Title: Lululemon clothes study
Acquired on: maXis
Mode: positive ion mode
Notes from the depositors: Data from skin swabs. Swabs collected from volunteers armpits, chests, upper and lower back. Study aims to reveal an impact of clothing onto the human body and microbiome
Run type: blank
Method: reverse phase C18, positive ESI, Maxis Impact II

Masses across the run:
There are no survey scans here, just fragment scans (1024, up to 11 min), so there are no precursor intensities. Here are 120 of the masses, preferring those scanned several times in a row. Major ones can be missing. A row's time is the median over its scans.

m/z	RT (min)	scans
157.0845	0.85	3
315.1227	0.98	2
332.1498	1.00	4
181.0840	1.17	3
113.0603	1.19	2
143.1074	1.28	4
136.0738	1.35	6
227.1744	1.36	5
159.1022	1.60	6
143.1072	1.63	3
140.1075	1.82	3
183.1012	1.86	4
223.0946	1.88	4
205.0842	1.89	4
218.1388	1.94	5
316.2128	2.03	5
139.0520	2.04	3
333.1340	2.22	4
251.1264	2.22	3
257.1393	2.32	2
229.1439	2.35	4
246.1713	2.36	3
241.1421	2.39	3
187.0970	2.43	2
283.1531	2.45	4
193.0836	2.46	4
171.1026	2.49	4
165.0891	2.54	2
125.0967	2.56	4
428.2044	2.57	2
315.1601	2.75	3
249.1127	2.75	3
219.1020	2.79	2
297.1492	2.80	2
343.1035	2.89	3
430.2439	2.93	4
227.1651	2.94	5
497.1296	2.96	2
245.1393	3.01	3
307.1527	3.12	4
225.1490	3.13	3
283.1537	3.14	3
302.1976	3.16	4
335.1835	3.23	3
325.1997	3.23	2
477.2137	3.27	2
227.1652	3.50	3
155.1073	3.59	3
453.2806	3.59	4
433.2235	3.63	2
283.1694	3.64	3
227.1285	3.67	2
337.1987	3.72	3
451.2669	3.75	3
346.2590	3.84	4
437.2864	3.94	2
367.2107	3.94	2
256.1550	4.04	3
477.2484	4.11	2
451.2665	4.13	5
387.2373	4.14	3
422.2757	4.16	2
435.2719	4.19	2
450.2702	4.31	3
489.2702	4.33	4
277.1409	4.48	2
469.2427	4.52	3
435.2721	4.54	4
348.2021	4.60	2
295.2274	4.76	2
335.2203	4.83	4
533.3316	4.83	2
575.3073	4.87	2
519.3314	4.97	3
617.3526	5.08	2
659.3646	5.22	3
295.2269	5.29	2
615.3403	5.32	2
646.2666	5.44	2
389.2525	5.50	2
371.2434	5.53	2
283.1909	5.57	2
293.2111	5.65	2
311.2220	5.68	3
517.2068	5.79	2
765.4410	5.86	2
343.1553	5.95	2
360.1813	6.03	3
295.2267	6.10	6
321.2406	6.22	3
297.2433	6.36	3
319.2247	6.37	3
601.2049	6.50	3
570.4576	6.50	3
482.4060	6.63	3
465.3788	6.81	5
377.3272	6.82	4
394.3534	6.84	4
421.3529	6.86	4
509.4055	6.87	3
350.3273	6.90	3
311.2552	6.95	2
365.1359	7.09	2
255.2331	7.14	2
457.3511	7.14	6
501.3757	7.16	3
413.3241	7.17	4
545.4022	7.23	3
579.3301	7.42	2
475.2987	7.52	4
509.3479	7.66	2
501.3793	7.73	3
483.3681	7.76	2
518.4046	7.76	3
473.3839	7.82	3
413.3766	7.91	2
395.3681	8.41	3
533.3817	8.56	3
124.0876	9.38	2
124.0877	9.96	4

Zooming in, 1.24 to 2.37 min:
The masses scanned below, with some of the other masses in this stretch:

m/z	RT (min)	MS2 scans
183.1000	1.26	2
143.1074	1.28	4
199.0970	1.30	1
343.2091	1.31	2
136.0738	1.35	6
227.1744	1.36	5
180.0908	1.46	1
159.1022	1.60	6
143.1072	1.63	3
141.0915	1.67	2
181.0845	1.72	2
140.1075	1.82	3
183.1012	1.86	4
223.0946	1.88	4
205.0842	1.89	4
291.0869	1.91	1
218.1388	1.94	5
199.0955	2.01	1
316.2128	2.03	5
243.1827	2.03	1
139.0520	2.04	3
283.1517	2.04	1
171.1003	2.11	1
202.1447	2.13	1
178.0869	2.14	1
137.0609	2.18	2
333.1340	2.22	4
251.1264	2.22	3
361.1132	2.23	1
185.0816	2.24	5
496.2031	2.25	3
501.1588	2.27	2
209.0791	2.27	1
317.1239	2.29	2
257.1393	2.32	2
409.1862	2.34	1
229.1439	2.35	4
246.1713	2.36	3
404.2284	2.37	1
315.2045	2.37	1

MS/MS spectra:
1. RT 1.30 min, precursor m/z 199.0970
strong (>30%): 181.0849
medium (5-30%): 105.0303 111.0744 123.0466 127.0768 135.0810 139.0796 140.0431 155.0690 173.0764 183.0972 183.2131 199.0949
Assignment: Tentative composition C10H15O4+.
Peak assignments:
- 199.0949 C10H15O4+ precursor
- 181.0849 C10H13O3+ (H2O lost)
- 155.0690 C8H11O3+ (C2H4O lost)
- 135.0810 C9H11O+ (CH2O2 + H2O lost)
- 127.0768 C7H11O2+ (C3H4O2 lost)

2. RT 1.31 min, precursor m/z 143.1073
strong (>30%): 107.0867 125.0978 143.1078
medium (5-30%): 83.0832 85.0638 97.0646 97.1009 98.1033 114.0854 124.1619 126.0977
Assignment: Likely formula C8H14O2 ([M+H]+, ion C8H15O2+).
Peak assignments:
- 143.1078 C8H15O2+ precursor
- 125.0978 C8H13O+ (H2O lost)
- 107.0867 C8H11+ (2 H2O lost)
- 97.1009 C7H13+ (CH2O2 lost)
- 97.0646 C6H9O+ (C2H6O lost)
- 85.0638 C5H9O+ (C3H6O lost)

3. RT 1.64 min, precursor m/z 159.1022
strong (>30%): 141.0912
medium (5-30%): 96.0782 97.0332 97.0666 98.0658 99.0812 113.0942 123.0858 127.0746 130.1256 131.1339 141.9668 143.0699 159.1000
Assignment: Likely formula C8H14O3 ([M+H]+, ion C8H15O3+).
Peak assignments:
- 159.1000 C8H15O3+ precursor
- 143.0699 C7H11O3+ (CH4 lost)
- 141.0912 C8H13O2+ (H2O lost)
- 127.0746 C7H11O2+ (CH4O lost)
- 113.0942 C7H13O+ (CH2O2 lost)
- 99.0812 C6H11O+ (C2H4O2 lost)
- 97.0666 C6H9O+ (C2H6O2 lost)

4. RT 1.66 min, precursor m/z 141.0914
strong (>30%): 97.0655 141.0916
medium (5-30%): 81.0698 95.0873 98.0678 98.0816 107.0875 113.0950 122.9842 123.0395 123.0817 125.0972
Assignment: Composition C8H13O2+; not identified further.
Peak assignments:
- 141.0916 C8H13O2+ precursor
- 123.0817 C8H11O+ (H2O lost)
- 113.0950 C7H13O+ (CO lost)
- 97.0655 C6H9O+ (C2H4O lost)
- 95.0873 C7H11+ (CH2O2 lost)
- 81.0698 C6H9+ (C2H4O2 lost)

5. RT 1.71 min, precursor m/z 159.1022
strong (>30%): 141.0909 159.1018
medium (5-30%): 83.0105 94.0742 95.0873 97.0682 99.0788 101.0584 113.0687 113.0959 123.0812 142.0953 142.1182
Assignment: Likely formula C8H14O3 ([M+H]+, ion C8H15O3+).
Structure candidates for C8H14O3 [M+H]+, most likely first:
- 7-keto-n-caprylic acid, CC(=O)CCCCCC(=O)O 0.10
- other 0.90
Peak assignments:
- 159.1018 C8H15O3+ precursor
- 141.0909 C8H13O2+ (H2O lost)
- 123.0812 C8H11O+ (2 H2O lost)
- 113.0959 C7H13O+ (CH2O2 lost)
- 101.0584 C5H9O2+ (C3H6O lost)
- 99.0788 C6H11O+ (C2H4O2 lost)
- 95.0873 C7H11+ (CH2O2 + H2O lost)

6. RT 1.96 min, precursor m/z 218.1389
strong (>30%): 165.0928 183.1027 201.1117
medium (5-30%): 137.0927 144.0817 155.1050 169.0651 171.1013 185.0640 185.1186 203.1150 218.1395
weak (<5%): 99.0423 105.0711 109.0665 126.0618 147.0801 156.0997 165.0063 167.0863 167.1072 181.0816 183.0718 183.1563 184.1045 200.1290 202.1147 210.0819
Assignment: Composition C10H20NO4+; not identified further.
Peak assignments:
- 218.1395 C10H20NO4+ precursor
- 201.1117 C10H17O4+ (NH3 lost)
- 200.1290 C10H18NO3+ (H2O lost)
- 183.1027 C10H15O3+ (H2O + NH3 lost)
- 171.1013 C9H15O3+ (CH5NO lost)
- 165.0928 C10H13O2+ (2 H2O + NH3 lost)
- 155.1050 C9H15O2+ (CH5NO2 lost)
- 147.0801 C10H11O+
- 109.0665 C7H9O+
- 105.0711 C8H9+

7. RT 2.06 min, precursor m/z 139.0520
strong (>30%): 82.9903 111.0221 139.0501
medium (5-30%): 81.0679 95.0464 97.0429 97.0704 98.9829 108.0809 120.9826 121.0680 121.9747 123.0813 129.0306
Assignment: Neutral losses: C2H4 to 111.0221, C4H8 to 82.9903. Formula candidates: C4H12O3P+ 0.12. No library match.

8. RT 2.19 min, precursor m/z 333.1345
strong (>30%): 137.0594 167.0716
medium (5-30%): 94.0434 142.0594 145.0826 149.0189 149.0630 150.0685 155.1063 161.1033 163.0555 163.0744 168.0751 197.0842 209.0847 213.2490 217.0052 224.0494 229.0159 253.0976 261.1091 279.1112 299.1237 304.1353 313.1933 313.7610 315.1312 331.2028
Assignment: Tentative composition C18H21O6+. Much of the strong signal is not assigned to this ion.

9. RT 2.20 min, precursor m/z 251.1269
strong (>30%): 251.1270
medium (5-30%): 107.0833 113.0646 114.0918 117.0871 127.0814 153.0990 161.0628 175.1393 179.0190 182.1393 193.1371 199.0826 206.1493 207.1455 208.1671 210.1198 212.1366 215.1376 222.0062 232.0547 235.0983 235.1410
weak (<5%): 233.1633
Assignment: Tentative composition C12H20NaO4+. This scan alone may not settle the call. Much of the strong signal is not assigned to this ion.

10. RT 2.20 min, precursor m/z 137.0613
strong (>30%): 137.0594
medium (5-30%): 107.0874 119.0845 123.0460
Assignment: Tentative composition C8H9O2+. This scan alone may not settle the call.

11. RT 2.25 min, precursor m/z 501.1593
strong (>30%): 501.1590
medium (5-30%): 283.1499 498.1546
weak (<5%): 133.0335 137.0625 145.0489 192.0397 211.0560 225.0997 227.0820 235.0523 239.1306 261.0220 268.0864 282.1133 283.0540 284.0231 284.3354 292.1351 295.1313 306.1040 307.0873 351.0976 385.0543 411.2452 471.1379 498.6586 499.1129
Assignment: Composition C20H30NaO13+; not identified further. This ion alone may not settle the call.
Peak assignments:
- 501.1590 C20H30NaO13+ precursor
- 307.0873 C8H19O12+ (C12H11NaO lost)
- 283.1499 C13H24NaO5+
- 239.1306 C13H19O4+

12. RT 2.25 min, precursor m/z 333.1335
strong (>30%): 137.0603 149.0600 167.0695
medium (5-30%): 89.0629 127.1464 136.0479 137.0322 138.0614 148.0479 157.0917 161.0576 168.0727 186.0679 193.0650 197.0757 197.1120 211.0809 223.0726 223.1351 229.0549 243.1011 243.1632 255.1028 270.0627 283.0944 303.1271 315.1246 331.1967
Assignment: Composition C18H21O6+; not identified further.
Peak assignments:
- 315.1246 C18H19O5+ (H2O lost)
- 283.0944 C17H15O4+
- 255.1028 C16H15O3+ (C2H6O3 lost)
- 243.1011 C15H15O3+ (C3H6O3 lost)
- 167.0695 C9H11O3+ (C9H10O3 lost)
- 149.0600 C9H9O2+ (C9H12O4 lost)
- 137.0603 C8H9O2+ (C10H12O4 lost)

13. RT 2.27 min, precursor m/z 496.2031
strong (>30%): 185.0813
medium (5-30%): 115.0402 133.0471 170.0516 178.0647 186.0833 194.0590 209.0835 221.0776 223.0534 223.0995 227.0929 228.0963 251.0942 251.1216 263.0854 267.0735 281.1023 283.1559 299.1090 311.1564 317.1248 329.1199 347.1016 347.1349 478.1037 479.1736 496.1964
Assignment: C20H30O13, [M+NH4]+: Kelampayoside A or an isomer (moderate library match). C1(O)(CO)COC(OCC2OC(Oc3cc(OC)c(OC)c(OC)c3)C(O)C(O)C2O)C1O Alternative with the same formula: 2-[(3,4,5-trihydroxyoxan-2-yl)oxymethyl]-6-(3,4,5-trimethoxyphenoxy)oxane-3,4,5-triol (COc1cc(OC2OC(COC3OCC(O)C(O)C3O)C(O)C(O)C2O)cc(OC)c1OC). (Organic oxygen compounds / Organooxygen compounds).
Peak assignments:
- 347.1349 C15H23O9+ (C5H11NO4 lost)
- 329.1199 C15H21O8+ (C5H13NO5 lost)
- 317.1248 C14H21O8+ (C6H13NO5 lost)
- 227.0929 C11H15O5+
- 185.0813 C9H13O4+
- 115.0402 C5H7O3+

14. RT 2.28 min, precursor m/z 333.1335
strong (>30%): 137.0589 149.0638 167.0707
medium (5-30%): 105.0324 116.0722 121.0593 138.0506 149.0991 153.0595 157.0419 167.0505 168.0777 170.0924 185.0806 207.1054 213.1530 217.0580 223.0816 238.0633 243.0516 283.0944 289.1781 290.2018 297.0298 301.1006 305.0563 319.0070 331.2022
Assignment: Tentative composition C18H21O6+. Much of the strong signal is not assigned to this ion.

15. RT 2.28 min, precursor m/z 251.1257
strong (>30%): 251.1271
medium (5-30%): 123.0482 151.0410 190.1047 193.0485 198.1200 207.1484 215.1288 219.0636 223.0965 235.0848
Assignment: Tentative composition C12H20NaO4+. This scan alone may not settle the call.

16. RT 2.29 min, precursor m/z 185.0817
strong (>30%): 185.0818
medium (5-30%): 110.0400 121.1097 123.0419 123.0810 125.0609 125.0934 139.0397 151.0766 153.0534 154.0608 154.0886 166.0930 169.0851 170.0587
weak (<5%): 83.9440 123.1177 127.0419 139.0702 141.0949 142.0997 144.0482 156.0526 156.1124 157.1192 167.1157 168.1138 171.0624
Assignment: Composition C9H13O4+; not identified further. Possibly formed in the source.

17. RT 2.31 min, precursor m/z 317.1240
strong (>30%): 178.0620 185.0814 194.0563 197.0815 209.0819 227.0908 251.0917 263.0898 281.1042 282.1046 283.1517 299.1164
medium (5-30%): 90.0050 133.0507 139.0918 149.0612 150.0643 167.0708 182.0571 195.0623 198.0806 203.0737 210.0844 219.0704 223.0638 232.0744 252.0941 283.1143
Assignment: Composition C14H21O8+; not identified further. Possibly formed in the source.
Peak assignments:
- 281.1042 C14H17O6+ (2 H2O lost)
- 263.0898 C14H15O5+ (3 H2O lost)
- 251.0917 C13H15O5+
- 227.0908 C11H15O5+ (C3H6O3 lost)
- 209.0819 C11H13O4+ (C3H8O4 lost)
- 197.0815 C10H13O4+ (C4H8O4 lost)
- 185.0814 C9H13O4+ (C5H8O4 lost)
- 167.0708 C9H11O3+ (C5H10O5 lost)
- 149.0612 C9H9O2+ (C5H12O6 lost)
- 133.0507 C5H9O4+ (C9H12O4 lost)

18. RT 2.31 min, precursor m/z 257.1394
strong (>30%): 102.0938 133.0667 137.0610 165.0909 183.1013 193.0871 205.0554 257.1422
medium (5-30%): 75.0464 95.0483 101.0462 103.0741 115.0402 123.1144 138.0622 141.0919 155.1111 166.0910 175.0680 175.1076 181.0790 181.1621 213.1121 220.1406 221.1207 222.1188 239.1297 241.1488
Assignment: Neutral losses: H2O to 239.1297, 2 H2O to 221.1207. Formula: undetermined. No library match.

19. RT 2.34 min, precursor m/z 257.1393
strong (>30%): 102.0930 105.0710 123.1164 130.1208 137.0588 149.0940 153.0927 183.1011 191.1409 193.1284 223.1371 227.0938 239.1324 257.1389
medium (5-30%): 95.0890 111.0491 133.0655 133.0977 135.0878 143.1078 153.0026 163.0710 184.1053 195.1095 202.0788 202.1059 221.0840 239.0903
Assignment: Tentative composition C13H21O5+. This scan alone may not settle the call. Much of the strong signal is not assigned to this ion.

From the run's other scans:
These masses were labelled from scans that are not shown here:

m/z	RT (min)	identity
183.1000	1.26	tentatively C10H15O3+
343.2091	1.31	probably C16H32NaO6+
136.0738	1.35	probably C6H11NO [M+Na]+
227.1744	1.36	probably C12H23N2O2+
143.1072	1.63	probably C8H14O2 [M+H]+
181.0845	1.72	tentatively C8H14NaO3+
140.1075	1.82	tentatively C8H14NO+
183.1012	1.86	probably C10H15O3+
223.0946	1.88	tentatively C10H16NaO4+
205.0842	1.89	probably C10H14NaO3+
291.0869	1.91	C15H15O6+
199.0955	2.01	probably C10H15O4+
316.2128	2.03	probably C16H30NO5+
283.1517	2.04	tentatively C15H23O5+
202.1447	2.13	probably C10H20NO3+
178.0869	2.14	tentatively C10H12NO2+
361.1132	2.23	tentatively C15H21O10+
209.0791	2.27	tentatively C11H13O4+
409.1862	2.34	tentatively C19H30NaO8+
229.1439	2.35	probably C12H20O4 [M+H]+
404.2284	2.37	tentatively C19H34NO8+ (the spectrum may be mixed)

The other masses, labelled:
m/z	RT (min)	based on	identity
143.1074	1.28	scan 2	probably C8H14O2 [M+H]+
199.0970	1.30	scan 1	tentatively C10H15O4+
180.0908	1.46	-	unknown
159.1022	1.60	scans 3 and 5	probably C8H14O3 [M+H]+
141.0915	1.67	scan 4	C8H13O2+
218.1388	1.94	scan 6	C10H20NO4+
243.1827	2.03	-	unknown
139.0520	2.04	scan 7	unknown
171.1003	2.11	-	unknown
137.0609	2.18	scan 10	tentatively C8H9O2+
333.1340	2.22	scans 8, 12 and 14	tentatively C18H21O6+ (the spectrum may be mixed)
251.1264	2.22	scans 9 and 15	tentatively C12H20NaO4+ (the spectrum may be mixed)
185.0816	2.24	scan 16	probably C9H13O4+
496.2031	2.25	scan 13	tentatively Kelampayoside A or an isomer, C20H30O13 [M+NH4]+
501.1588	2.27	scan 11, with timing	probably [M+Na]+ of the molecule that gives 496.2031 (tentatively Kelampayoside A or an isomer)
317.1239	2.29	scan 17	C14H21O8+
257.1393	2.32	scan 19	tentatively C13H21O5+ (the spectrum may be mixed)
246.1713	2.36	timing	probably [M+NH4]+ of the molecule that gives 229.1439 (C12H20O4)
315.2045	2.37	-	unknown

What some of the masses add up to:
- At 2.25 min, 2 masses probably come from one molecule, tentatively Kelampayoside A or an isomer (C20H30O13): 496.2031 [M+NH4]+ and 501.1588 [M+Na]+.
- At 2.35 min, 2 masses probably come from one molecule, C12H20O4: 229.1439 [M+H]+ and 246.1713 [M+NH4]+.